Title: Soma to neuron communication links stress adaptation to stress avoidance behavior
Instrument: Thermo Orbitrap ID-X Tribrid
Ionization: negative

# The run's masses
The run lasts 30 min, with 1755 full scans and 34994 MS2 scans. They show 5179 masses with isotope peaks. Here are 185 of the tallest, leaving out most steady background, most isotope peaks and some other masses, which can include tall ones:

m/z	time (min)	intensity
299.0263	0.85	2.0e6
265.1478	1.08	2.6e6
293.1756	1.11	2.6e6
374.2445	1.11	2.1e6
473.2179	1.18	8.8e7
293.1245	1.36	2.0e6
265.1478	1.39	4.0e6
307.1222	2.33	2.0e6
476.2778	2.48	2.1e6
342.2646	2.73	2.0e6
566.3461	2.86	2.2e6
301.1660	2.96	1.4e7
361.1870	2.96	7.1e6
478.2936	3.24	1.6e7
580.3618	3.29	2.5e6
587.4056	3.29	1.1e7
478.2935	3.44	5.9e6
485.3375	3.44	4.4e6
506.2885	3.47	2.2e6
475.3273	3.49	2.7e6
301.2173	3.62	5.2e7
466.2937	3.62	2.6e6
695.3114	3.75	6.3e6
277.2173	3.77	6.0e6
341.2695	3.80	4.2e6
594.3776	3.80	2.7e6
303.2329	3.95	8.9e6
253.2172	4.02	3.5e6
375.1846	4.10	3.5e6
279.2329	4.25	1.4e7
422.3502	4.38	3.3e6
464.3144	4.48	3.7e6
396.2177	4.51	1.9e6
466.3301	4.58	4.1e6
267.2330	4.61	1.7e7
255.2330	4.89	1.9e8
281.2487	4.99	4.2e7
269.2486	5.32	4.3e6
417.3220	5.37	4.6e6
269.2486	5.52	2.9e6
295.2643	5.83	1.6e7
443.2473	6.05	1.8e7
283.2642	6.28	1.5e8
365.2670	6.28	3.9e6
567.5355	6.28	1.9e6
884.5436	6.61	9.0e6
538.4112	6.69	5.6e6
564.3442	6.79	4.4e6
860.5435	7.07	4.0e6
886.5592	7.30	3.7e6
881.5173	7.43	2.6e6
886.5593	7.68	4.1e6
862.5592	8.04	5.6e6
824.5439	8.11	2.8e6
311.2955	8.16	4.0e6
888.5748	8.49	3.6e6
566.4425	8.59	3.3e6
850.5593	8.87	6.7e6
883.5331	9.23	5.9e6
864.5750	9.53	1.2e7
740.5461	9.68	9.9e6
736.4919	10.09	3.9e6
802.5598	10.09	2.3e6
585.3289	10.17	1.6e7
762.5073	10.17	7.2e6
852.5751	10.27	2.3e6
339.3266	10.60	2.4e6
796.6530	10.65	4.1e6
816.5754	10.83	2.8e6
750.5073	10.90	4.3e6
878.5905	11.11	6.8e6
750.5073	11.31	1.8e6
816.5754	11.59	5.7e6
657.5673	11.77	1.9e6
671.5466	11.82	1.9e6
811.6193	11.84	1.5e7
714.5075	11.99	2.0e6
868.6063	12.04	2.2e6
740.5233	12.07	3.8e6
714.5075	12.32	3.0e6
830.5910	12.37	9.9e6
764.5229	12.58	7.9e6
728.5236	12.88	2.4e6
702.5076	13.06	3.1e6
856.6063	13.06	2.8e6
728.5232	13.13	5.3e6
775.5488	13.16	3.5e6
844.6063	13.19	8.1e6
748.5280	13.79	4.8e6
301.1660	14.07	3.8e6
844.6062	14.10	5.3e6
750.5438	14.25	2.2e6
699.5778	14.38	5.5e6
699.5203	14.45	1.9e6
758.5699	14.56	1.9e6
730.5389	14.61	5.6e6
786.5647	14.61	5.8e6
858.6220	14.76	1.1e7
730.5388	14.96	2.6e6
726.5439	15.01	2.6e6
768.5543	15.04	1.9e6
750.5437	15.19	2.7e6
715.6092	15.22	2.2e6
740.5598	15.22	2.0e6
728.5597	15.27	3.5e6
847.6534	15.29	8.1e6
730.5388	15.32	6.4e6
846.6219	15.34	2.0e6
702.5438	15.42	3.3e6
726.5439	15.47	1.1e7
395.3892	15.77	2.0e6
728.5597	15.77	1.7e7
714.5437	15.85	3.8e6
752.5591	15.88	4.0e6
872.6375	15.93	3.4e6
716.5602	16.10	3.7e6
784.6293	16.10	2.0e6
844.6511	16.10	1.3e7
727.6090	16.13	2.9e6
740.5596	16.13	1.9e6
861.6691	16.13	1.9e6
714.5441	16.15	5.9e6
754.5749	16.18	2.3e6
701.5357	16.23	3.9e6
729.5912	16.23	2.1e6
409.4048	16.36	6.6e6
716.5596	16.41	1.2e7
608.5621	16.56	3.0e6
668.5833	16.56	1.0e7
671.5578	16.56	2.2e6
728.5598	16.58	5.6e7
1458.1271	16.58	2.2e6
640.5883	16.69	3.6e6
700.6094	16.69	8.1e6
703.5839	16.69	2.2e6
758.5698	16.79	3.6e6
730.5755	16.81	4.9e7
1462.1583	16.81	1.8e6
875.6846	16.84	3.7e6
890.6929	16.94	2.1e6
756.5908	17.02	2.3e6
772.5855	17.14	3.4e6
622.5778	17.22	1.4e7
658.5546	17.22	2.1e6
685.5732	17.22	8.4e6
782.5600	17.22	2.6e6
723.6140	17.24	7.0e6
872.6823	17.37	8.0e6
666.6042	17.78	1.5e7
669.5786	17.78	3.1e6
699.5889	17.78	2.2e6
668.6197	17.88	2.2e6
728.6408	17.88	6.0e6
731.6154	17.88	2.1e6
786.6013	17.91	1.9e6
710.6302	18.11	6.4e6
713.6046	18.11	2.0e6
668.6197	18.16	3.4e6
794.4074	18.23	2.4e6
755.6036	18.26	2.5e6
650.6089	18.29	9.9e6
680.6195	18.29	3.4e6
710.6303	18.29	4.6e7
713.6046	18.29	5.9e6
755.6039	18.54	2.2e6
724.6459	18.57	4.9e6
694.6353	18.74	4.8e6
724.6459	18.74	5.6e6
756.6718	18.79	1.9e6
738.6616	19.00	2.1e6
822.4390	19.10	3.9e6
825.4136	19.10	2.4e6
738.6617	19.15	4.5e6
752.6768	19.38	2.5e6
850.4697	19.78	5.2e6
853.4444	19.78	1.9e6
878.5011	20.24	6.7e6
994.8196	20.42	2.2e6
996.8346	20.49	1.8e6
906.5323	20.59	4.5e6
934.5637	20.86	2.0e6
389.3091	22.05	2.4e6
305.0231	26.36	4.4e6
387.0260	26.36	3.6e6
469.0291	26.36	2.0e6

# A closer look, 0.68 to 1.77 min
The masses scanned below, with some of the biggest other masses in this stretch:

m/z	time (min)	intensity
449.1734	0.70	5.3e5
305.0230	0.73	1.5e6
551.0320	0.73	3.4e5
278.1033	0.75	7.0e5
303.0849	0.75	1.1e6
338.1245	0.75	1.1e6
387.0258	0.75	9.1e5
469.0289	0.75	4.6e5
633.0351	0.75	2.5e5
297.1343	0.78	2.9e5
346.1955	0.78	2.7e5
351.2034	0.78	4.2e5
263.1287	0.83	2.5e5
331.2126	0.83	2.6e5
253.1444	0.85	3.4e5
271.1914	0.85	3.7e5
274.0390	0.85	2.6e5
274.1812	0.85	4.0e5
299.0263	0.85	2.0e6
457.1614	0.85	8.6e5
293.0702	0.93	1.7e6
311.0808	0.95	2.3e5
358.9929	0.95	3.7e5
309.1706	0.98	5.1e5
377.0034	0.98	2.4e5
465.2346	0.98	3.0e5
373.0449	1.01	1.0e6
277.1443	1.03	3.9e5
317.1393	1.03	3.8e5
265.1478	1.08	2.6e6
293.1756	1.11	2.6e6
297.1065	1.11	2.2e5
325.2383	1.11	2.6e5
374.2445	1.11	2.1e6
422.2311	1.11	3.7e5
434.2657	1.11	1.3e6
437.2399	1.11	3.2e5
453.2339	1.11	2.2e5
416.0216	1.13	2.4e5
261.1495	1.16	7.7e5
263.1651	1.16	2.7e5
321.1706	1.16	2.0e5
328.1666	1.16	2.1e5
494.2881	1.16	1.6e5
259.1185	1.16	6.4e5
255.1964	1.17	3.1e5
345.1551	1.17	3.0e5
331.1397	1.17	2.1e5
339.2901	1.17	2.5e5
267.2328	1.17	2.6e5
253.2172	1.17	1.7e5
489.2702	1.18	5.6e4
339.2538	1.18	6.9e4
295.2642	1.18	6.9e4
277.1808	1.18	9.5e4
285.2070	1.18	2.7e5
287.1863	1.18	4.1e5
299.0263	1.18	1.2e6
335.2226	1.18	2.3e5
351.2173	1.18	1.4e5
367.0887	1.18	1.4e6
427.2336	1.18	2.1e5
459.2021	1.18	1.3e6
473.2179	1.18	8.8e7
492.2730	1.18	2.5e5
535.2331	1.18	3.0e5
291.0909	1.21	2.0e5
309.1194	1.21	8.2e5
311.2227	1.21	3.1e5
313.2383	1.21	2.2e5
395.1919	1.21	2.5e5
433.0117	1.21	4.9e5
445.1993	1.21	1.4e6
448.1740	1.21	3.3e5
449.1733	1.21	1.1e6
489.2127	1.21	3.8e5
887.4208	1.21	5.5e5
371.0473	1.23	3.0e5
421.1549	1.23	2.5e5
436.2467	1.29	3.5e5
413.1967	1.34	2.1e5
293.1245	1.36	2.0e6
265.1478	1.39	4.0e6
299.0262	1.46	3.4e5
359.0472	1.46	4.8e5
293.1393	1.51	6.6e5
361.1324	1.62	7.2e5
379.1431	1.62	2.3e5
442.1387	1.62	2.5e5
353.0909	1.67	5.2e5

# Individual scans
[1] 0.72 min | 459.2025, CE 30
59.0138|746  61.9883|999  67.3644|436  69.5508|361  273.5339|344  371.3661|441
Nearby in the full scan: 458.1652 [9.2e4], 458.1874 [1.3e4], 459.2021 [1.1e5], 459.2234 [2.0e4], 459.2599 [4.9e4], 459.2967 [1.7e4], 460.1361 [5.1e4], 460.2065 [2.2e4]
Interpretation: Tentative composition C25H31O8-. This scan alone may not settle the call. Much of the strong signal is not assigned to this ion.

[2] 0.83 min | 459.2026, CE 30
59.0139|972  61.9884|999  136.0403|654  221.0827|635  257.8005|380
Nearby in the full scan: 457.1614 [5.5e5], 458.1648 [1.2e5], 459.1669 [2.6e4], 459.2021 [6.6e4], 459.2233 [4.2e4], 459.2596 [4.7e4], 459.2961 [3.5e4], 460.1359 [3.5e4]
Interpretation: Tentative composition C25H31O8-. This scan alone may not settle the call. The spectrum may be mixed.

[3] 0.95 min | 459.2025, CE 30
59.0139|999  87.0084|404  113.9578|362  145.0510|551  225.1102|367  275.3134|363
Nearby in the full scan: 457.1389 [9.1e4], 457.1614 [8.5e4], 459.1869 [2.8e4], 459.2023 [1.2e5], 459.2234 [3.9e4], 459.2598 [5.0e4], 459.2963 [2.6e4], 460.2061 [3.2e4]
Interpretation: Tentative composition C25H31O8-. The spectrum may be mixed.
Fragment ions: m/z 59.0139 C2H3O2- | m/z 87.0084 C3H3O3- | m/z 145.0510 C6H9O4-

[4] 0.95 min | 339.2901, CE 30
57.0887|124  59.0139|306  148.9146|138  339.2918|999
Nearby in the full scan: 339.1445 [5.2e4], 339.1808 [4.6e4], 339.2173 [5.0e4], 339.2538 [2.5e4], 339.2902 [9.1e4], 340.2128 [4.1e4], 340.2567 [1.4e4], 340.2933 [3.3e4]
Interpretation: Tentative composition C21H39O3-. The spectrum may be mixed.
Fragment ions: m/z 59.0139 C2H3O2- | m/z 339.2918 precursor

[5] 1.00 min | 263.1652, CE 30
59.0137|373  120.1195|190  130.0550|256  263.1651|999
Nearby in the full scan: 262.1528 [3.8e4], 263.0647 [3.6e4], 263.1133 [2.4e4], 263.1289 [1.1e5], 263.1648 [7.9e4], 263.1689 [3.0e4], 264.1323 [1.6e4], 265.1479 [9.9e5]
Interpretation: Tentative composition C16H23O3-. The spectrum may be mixed.

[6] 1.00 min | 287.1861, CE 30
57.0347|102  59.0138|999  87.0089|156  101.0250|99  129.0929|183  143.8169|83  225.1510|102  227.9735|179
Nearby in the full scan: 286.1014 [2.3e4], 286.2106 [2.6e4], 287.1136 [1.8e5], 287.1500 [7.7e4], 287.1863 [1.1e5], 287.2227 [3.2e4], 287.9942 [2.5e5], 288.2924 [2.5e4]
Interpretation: Composition C15H27O5-; not identified further. This scan alone may not settle the call. The spectrum may be mixed.
Fragment ions: m/z 57.0347 C3H5O- | m/z 59.0138 C2H3O2- | m/z 87.0089 C3H3O3- | m/z 101.0250 C4H5O3- | m/z 129.0929 C7H13O2-

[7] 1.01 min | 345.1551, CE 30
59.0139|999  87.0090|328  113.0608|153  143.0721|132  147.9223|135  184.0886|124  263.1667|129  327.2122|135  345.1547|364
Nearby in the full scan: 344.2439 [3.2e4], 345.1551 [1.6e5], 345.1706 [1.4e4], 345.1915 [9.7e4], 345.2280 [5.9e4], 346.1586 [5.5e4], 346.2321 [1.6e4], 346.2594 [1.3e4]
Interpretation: Composition C16H25O8-; not identified further.
Fragment ions: m/z 59.0139 C2H3O2- | m/z 87.0090 C3H3O3- | m/z 113.0608 C6H9O2- | m/z 143.0721 C7H11O3- | m/z 184.0886 C13H12O-• | m/z 345.1547 precursor

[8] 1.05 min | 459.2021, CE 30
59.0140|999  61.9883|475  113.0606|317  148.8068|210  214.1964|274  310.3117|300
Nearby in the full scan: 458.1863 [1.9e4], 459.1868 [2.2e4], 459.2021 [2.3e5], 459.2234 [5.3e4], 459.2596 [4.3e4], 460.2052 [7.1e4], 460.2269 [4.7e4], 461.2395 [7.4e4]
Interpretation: Tentative composition C25H31O8-.
Fragment ions: m/z 59.0140 C2H3O2- | m/z 113.0606 C6H9O2-

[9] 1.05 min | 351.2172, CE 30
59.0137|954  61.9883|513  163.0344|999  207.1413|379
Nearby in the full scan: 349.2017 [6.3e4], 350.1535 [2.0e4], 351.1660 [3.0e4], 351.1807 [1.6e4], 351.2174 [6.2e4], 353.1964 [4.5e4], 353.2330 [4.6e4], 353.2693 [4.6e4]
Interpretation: Tentative composition C20H31O5-. This scan alone may not settle the call. Much of the strong signal is not assigned to this ion.

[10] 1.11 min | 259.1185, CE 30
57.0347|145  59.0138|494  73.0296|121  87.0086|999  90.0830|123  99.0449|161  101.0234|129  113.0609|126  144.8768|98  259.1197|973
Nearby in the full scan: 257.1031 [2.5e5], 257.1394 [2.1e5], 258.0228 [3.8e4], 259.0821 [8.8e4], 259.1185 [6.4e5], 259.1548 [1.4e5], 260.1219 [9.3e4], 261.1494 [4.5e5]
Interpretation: Composition C12H19O6-; not identified further.
Fragment ions: m/z 57.0347 C3H5O- | m/z 59.0138 C2H3O2- | m/z 73.0296 C3H5O2- | m/z 87.0086 C3H3O3- | m/z 99.0449 C5H7O2- | m/z 113.0609 C6H9O2- | m/z 259.1197 precursor

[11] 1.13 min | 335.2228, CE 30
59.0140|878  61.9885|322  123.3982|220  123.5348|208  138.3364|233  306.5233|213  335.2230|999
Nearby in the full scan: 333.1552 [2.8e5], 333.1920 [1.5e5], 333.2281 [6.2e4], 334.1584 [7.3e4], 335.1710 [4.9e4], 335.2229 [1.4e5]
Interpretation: Composition C20H31O4-; not identified further. This scan alone may not settle the call.

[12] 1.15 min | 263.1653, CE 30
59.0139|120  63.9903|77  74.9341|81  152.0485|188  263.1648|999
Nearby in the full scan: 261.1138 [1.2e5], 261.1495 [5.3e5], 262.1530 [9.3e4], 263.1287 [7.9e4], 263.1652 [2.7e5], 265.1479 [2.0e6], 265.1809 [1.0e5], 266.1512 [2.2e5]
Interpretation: Composition C16H23O3-; not identified further.
Fragment ions: m/z 59.0139 C2H3O2- | m/z 152.0485 C8H8O3-• | m/z 263.1648 precursor

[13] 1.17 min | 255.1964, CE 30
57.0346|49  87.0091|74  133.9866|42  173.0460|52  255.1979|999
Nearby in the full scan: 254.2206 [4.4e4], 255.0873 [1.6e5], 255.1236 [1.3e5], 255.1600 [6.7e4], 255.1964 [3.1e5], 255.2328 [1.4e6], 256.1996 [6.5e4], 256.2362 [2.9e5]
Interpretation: Composition C15H27O3-; not identified further.
Fragment ions: m/z 57.0346 C3H5O- | m/z 87.0091 C3H3O3- | m/z 255.1979 precursor

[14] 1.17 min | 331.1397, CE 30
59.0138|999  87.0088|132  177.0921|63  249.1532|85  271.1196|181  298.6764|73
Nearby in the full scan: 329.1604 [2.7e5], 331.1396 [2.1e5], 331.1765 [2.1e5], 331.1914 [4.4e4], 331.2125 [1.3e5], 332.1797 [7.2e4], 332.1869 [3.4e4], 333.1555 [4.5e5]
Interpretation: Composition C15H23O8-; not identified further.
Fragment ions: m/z 59.0138 C2H3O2- | m/z 87.0088 C3H3O3- | m/z 177.0921 C11H13O2- | m/z 271.1196 C13H19O6- loss of C2H4O2

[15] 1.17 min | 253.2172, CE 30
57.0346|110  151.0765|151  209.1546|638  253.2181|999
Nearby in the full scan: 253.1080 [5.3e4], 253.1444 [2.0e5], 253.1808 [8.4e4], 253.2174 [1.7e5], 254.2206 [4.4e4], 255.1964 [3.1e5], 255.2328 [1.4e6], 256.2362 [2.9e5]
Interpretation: Likely formula C16H30O2 ([M-H]-, ion C16H29O2-).
Fragment ions: m/z 57.0346 C3H5O- | m/z 209.1546 C13H21O2- loss of C3H8 | m/z 253.2181 precursor

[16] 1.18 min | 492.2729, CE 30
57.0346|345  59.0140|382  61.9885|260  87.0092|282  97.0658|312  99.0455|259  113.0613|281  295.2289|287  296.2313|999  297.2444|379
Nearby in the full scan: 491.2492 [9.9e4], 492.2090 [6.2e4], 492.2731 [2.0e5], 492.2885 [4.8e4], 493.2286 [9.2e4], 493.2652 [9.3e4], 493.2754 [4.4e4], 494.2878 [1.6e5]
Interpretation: Composition C23H43NO8P-; not identified further. Class: Glycerophospholipids. This scan alone may not settle the call.
Fragment ions: m/z 57.0346 C3H5O- | m/z 59.0140 C2H3O2- | m/z 87.0092 C3H3O3- | m/z 97.0658 C6H9O- | m/z 99.0455 C5H7O2- | m/z 113.0613 C6H9O2- | m/z 295.2289 C18H31O3- | m/z 297.2444 C18H33O3-

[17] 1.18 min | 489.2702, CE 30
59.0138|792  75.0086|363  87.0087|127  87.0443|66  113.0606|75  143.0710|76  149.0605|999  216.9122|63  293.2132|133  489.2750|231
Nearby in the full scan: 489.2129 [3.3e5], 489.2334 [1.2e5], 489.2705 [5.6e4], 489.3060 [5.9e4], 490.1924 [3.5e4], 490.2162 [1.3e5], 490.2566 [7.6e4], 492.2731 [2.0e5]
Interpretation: Tentative composition C24H41O10-. Another ion of the same compound would help confirm this. The spectrum may be mixed.
Fragment ions: m/z 59.0138 C2H3O2- | m/z 75.0086 C2H3O3- | m/z 87.0087 C3H3O3- | m/z 87.0443 C4H7O2- | m/z 113.0606 C6H9O2- | m/z 143.0710 C7H11O3- | m/z 149.0605 C9H9O2- | m/z 293.2132 C18H29O3- | m/z 489.2750 precursor

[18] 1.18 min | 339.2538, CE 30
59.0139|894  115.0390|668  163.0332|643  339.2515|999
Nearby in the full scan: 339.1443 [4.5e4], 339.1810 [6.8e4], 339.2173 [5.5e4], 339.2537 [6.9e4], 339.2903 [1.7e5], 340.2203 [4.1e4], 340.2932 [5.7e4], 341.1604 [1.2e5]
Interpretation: Tentative composition C20H35O4-. The spectrum may be mixed.

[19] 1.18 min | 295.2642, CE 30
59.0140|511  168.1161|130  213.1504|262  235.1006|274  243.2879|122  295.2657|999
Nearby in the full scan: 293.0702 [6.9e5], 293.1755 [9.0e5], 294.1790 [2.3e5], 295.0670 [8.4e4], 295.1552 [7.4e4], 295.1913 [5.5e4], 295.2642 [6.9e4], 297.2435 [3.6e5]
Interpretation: Tentative composition C19H35O2-. This scan alone may not settle the call. The spectrum may be mixed.

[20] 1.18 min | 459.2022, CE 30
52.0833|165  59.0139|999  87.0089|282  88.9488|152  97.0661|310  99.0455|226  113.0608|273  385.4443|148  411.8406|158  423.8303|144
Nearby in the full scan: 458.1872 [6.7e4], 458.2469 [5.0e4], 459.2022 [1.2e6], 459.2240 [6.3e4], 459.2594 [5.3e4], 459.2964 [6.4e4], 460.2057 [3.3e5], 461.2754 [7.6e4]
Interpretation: Composition C25H31O8-; not identified further.
Fragment ions: m/z 59.0139 C2H3O2- | m/z 87.0089 C3H3O3- | m/z 97.0661 C6H9O- | m/z 99.0455 C5H7O2- | m/z 113.0608 C6H9O2-

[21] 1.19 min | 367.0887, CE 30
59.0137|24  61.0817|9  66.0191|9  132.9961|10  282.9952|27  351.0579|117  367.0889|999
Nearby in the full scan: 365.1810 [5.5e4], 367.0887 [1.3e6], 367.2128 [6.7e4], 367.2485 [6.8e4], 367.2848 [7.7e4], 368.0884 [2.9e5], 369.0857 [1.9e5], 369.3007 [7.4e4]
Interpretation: Likely metal adduct ion.

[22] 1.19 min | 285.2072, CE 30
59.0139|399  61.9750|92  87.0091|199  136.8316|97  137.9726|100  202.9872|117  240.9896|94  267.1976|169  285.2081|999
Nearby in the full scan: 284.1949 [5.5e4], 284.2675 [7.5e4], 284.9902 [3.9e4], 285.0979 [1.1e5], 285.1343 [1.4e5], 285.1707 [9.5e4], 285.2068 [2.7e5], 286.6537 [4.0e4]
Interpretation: Composition C16H29O4-; not identified further. This scan alone may not settle the call. The spectrum may be mixed.
Fragment ions: m/z 59.0139 C2H3O2- | m/z 87.0091 C3H3O3- | m/z 267.1976 C16H27O3- loss of H2O | m/z 285.2081 precursor

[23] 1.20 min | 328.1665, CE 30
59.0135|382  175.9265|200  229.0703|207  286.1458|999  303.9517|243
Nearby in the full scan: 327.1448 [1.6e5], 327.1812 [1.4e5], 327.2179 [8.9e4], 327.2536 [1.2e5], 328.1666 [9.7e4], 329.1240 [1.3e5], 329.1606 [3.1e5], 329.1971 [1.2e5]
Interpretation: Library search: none. Tentative formulas, best first: C18H22N3O3-, score 0.56. The first would be C18H23N3O3 as [M-H]-. If C18H22N3O3-: fragments: 286.1458 C17H20NO3-, 59.0135 C2H3O2-.

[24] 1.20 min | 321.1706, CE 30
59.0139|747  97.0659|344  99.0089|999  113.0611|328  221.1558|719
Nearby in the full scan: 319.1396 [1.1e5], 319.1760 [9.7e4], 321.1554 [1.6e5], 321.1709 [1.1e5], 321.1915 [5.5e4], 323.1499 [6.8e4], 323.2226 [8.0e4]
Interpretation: Composition C18H25O5-; not identified further.
Fragment ions: m/z 59.0139 C2H3O2- | m/z 97.0659 C6H9O- | m/z 99.0089 C4H3O3- | m/z 113.0611 C6H9O2-

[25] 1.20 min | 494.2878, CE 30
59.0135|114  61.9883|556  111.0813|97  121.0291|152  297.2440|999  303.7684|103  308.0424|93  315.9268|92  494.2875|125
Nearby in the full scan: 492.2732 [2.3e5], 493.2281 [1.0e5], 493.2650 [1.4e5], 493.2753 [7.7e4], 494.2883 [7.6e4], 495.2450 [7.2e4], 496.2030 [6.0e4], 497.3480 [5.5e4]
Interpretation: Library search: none. Tentative formulas, best first: C23H45NO8P-, score 0.68. If C23H45NO8P-: assigned ions: 297.2440 C18H33O3-, 121.0291 C7H5O2-, 111.0813 C7H11O-, 59.0135 C2H3O2-.

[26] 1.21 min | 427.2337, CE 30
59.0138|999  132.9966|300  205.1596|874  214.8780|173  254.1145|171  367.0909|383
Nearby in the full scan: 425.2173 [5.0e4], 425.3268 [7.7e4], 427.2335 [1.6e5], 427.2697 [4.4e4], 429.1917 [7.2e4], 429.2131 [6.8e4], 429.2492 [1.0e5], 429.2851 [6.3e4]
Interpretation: Composition C22H35O8-; not identified further. This scan alone may not settle the call.
Fragment ions: m/z 59.0138 C2H3O2- | m/z 205.1596 C14H21O-

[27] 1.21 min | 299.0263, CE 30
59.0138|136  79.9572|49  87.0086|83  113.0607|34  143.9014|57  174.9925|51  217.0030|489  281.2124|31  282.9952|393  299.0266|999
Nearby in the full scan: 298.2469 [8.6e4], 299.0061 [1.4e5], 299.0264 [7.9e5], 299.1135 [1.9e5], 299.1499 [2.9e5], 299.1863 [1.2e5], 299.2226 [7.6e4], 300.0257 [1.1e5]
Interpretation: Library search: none. Formula: undetermined. The spectrum may be mixed.

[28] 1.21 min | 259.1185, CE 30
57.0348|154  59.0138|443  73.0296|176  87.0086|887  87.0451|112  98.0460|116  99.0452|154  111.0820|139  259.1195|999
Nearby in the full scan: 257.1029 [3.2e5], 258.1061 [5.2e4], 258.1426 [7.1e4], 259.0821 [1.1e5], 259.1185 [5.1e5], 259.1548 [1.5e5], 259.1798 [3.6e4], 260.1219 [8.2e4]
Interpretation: Composition C12H19O6-; not identified further.
Fragment ions: m/z 57.0348 C3H5O- | m/z 59.0138 C2H3O2- | m/z 73.0296 C3H5O2- | m/z 87.0086 C3H3O3- | m/z 87.0451 C4H7O2- | m/z 99.0452 C5H7O2- | m/z 111.0820 C7H11O- | m/z 259.1195 precursor

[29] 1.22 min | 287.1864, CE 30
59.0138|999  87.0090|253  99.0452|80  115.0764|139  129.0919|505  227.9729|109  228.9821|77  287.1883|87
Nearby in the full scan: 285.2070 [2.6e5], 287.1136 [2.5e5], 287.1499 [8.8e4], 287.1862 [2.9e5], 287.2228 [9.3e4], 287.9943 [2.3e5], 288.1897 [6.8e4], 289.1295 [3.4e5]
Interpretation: Tentative composition C15H27O5-. The spectrum may be mixed.
Fragment ions: m/z 59.0138 C2H3O2- | m/z 87.0090 C3H3O3- | m/z 99.0452 C5H7O2- | m/z 115.0764 C6H11O2- | m/z 129.0919 C7H13O2- | m/z 287.1883 precursor

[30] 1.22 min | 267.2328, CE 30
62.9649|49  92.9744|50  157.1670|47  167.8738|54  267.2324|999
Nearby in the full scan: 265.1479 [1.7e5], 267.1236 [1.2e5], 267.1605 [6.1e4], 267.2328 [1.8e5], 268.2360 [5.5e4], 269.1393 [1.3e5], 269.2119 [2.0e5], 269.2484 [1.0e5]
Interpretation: Composition C17H31O2-; not identified further. This scan alone may not settle the call. The spectrum may be mixed.

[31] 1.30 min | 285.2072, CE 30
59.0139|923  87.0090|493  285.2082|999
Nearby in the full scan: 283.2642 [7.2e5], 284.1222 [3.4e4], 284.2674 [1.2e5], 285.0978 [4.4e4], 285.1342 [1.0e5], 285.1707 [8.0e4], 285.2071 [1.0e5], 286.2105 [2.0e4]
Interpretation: Composition C16H29O4-; not identified further.
Fragment ions: m/z 59.0139 C2H3O2- | m/z 87.0090 C3H3O3- | m/z 285.2082 precursor

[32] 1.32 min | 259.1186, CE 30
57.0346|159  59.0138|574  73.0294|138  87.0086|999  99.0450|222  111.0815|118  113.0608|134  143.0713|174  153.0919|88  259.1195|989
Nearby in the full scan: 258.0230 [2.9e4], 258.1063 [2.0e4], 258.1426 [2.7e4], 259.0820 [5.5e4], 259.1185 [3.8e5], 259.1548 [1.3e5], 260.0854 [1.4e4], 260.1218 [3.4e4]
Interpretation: Composition C12H19O6-; not identified further.
Fragment ions: m/z 57.0346 C3H5O- | m/z 59.0138 C2H3O2- | m/z 73.0294 C3H5O2- | m/z 87.0086 C3H3O3- | m/z 99.0450 C5H7O2- | m/z 111.0815 C7H11O- | m/z 113.0608 C6H9O2- | m/z 143.0713 C7H11O3- | m/z 153.0919 C9H13O2- | m/z 259.1195 precursor

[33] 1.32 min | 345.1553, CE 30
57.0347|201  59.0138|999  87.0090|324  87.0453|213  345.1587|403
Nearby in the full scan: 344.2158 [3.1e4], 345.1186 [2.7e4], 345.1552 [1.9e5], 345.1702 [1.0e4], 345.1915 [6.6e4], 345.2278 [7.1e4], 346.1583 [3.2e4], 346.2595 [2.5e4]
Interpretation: Composition C16H25O8-; not identified further.
Fragment ions: m/z 57.0347 C3H5O- | m/z 59.0138 C2H3O2- | m/z 87.0090 C3H3O3- | m/z 87.0453 C4H7O2- | m/z 345.1587 precursor

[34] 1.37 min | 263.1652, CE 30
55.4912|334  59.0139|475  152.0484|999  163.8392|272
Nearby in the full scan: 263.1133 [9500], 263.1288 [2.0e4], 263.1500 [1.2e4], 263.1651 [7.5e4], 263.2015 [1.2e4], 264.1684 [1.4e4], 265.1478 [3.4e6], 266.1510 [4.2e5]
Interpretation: Composition C16H23O3-; not identified further.
Fragment ions: m/z 59.0139 C2H3O2- | m/z 152.0484 C8H8O3-•

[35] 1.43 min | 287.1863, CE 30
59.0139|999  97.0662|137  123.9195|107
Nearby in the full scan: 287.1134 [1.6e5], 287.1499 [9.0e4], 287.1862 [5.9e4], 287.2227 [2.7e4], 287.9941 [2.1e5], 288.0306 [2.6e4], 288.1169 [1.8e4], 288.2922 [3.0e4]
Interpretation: Composition C15H27O5-; not identified further.
Fragment ions: m/z 59.0139 C2H3O2- | m/z 97.0662 C6H9O-

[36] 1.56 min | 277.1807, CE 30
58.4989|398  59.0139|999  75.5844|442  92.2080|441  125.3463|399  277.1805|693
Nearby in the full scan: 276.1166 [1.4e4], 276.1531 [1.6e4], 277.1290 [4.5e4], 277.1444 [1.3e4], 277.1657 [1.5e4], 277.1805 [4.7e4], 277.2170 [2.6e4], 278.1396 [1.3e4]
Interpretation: Tentative composition C17H25O3-. This scan alone may not settle the call. The spectrum may be mixed.

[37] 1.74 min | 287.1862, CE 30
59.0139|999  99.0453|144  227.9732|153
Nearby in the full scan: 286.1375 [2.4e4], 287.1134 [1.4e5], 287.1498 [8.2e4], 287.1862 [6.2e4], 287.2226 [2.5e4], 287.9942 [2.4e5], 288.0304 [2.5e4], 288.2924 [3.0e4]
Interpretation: Tentative composition C15H27O5-. The spectrum may be mixed.
Fragment ions: m/z 59.0139 C2H3O2- | m/z 99.0453 C5H7O2-

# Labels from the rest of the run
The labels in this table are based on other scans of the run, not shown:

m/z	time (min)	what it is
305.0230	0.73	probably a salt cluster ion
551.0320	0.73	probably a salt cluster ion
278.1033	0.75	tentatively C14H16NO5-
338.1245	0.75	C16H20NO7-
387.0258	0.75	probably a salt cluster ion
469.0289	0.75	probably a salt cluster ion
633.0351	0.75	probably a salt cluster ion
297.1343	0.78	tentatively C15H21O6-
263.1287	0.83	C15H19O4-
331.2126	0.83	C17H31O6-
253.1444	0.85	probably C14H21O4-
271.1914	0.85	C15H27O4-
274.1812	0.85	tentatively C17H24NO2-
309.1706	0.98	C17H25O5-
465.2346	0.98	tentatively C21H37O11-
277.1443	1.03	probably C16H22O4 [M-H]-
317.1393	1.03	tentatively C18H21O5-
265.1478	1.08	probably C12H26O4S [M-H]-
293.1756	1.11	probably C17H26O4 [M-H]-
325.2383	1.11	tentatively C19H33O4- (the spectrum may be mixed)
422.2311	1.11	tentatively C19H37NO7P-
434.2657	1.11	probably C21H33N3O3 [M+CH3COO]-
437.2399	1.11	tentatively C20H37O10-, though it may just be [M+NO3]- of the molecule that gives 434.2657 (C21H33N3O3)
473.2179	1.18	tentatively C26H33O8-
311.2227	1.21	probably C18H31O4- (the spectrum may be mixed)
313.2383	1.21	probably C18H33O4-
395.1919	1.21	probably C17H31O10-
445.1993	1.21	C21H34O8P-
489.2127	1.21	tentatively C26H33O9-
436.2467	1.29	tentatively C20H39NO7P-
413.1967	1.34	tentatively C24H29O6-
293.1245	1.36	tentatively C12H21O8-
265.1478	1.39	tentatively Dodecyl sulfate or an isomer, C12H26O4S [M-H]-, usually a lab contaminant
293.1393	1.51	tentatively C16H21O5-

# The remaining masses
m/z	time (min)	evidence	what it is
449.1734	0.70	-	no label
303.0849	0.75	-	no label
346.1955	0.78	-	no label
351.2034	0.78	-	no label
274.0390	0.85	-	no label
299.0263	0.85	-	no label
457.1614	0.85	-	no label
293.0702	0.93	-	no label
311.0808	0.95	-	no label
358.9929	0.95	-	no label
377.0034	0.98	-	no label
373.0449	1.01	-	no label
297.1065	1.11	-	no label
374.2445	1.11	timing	probably [M-H]- of the molecule that gives 434.2657 (C21H33N3O3)
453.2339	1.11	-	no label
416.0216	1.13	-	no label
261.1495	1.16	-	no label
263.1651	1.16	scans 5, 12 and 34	tentatively C16H23O3- (the spectrum may be mixed)
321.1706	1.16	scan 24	C18H25O5-
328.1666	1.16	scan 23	no label
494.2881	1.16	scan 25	no label
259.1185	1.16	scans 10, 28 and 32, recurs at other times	C12H19O6- (perhaps background, or a peak's tail)
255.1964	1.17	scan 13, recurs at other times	C15H27O3- (perhaps background, or a peak's tail)
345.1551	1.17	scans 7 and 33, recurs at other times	C16H25O8- (perhaps background, or a peak's tail)
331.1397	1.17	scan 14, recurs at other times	C15H23O8- (perhaps background, or a peak's tail)
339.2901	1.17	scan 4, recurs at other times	tentatively C21H39O3- (the spectrum may be mixed) (perhaps background, or a peak's tail)
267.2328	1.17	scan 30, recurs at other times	probably C17H31O2- (the spectrum may be mixed) (perhaps background, or a peak's tail)
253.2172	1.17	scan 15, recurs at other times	probably C16H30O2 [M-H]- (perhaps background, or a peak's tail)
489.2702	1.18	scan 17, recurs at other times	tentatively C24H41O10- (the spectrum may be mixed) (perhaps background, or a peak's tail)
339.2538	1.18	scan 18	tentatively C20H35O4- (the spectrum may be mixed)
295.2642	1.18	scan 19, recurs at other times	tentatively C19H35O2- (the spectrum may be mixed) (perhaps background, or a peak's tail)
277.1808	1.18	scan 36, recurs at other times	tentatively C17H25O3- (the spectrum may be mixed) (perhaps background, or a peak's tail)
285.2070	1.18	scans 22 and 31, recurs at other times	probably C16H29O4- (the spectrum may be mixed) (perhaps background, or a peak's tail)
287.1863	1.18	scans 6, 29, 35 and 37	probably C15H27O5- (the spectrum may be mixed)
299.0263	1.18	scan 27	no label
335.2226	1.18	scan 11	probably C20H31O4-
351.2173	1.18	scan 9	tentatively C20H31O5- (the spectrum may be mixed)
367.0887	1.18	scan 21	probably a metal adduct ion
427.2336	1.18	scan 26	probably C22H35O8-
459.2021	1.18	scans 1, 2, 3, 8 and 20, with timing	probably [M+HCOO]- of the molecule that gives 473.2179 (tentatively C24H30O6)
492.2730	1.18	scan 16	probably C23H43NO8P-
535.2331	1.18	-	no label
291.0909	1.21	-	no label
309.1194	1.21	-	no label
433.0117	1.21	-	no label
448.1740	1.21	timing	probably [M+NO3]- of the molecule that gives 445.1993 (C19H31O6P)
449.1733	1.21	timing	probably [M+Cl]- of the molecule that gives 473.2179 (tentatively C24H30O6)
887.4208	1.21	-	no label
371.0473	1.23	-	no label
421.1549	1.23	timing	probably [M+Cl]- of the molecule that gives 445.1993 (C19H31O6P)
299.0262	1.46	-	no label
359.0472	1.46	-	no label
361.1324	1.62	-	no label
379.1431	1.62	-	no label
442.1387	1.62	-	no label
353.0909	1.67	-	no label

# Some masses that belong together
- At 1.11 min, 2 masses probably come from one molecule, C21H33N3O3: 434.2657 [M+CH3COO]- and 374.2445 [M-H]-.
- At 1.18 min, 3 masses probably come from one molecule, C24H30O6: 473.2179 [M+CH3COO]-, 459.2021 [M+HCOO]- and 449.1733 [M+Cl]-.
- At 1.21 min, 3 masses probably come from one molecule, C19H31O6P: 445.1993 [M+CH3COO]-, 421.1549 [M+Cl]- and 448.1740 [M+NO3]-.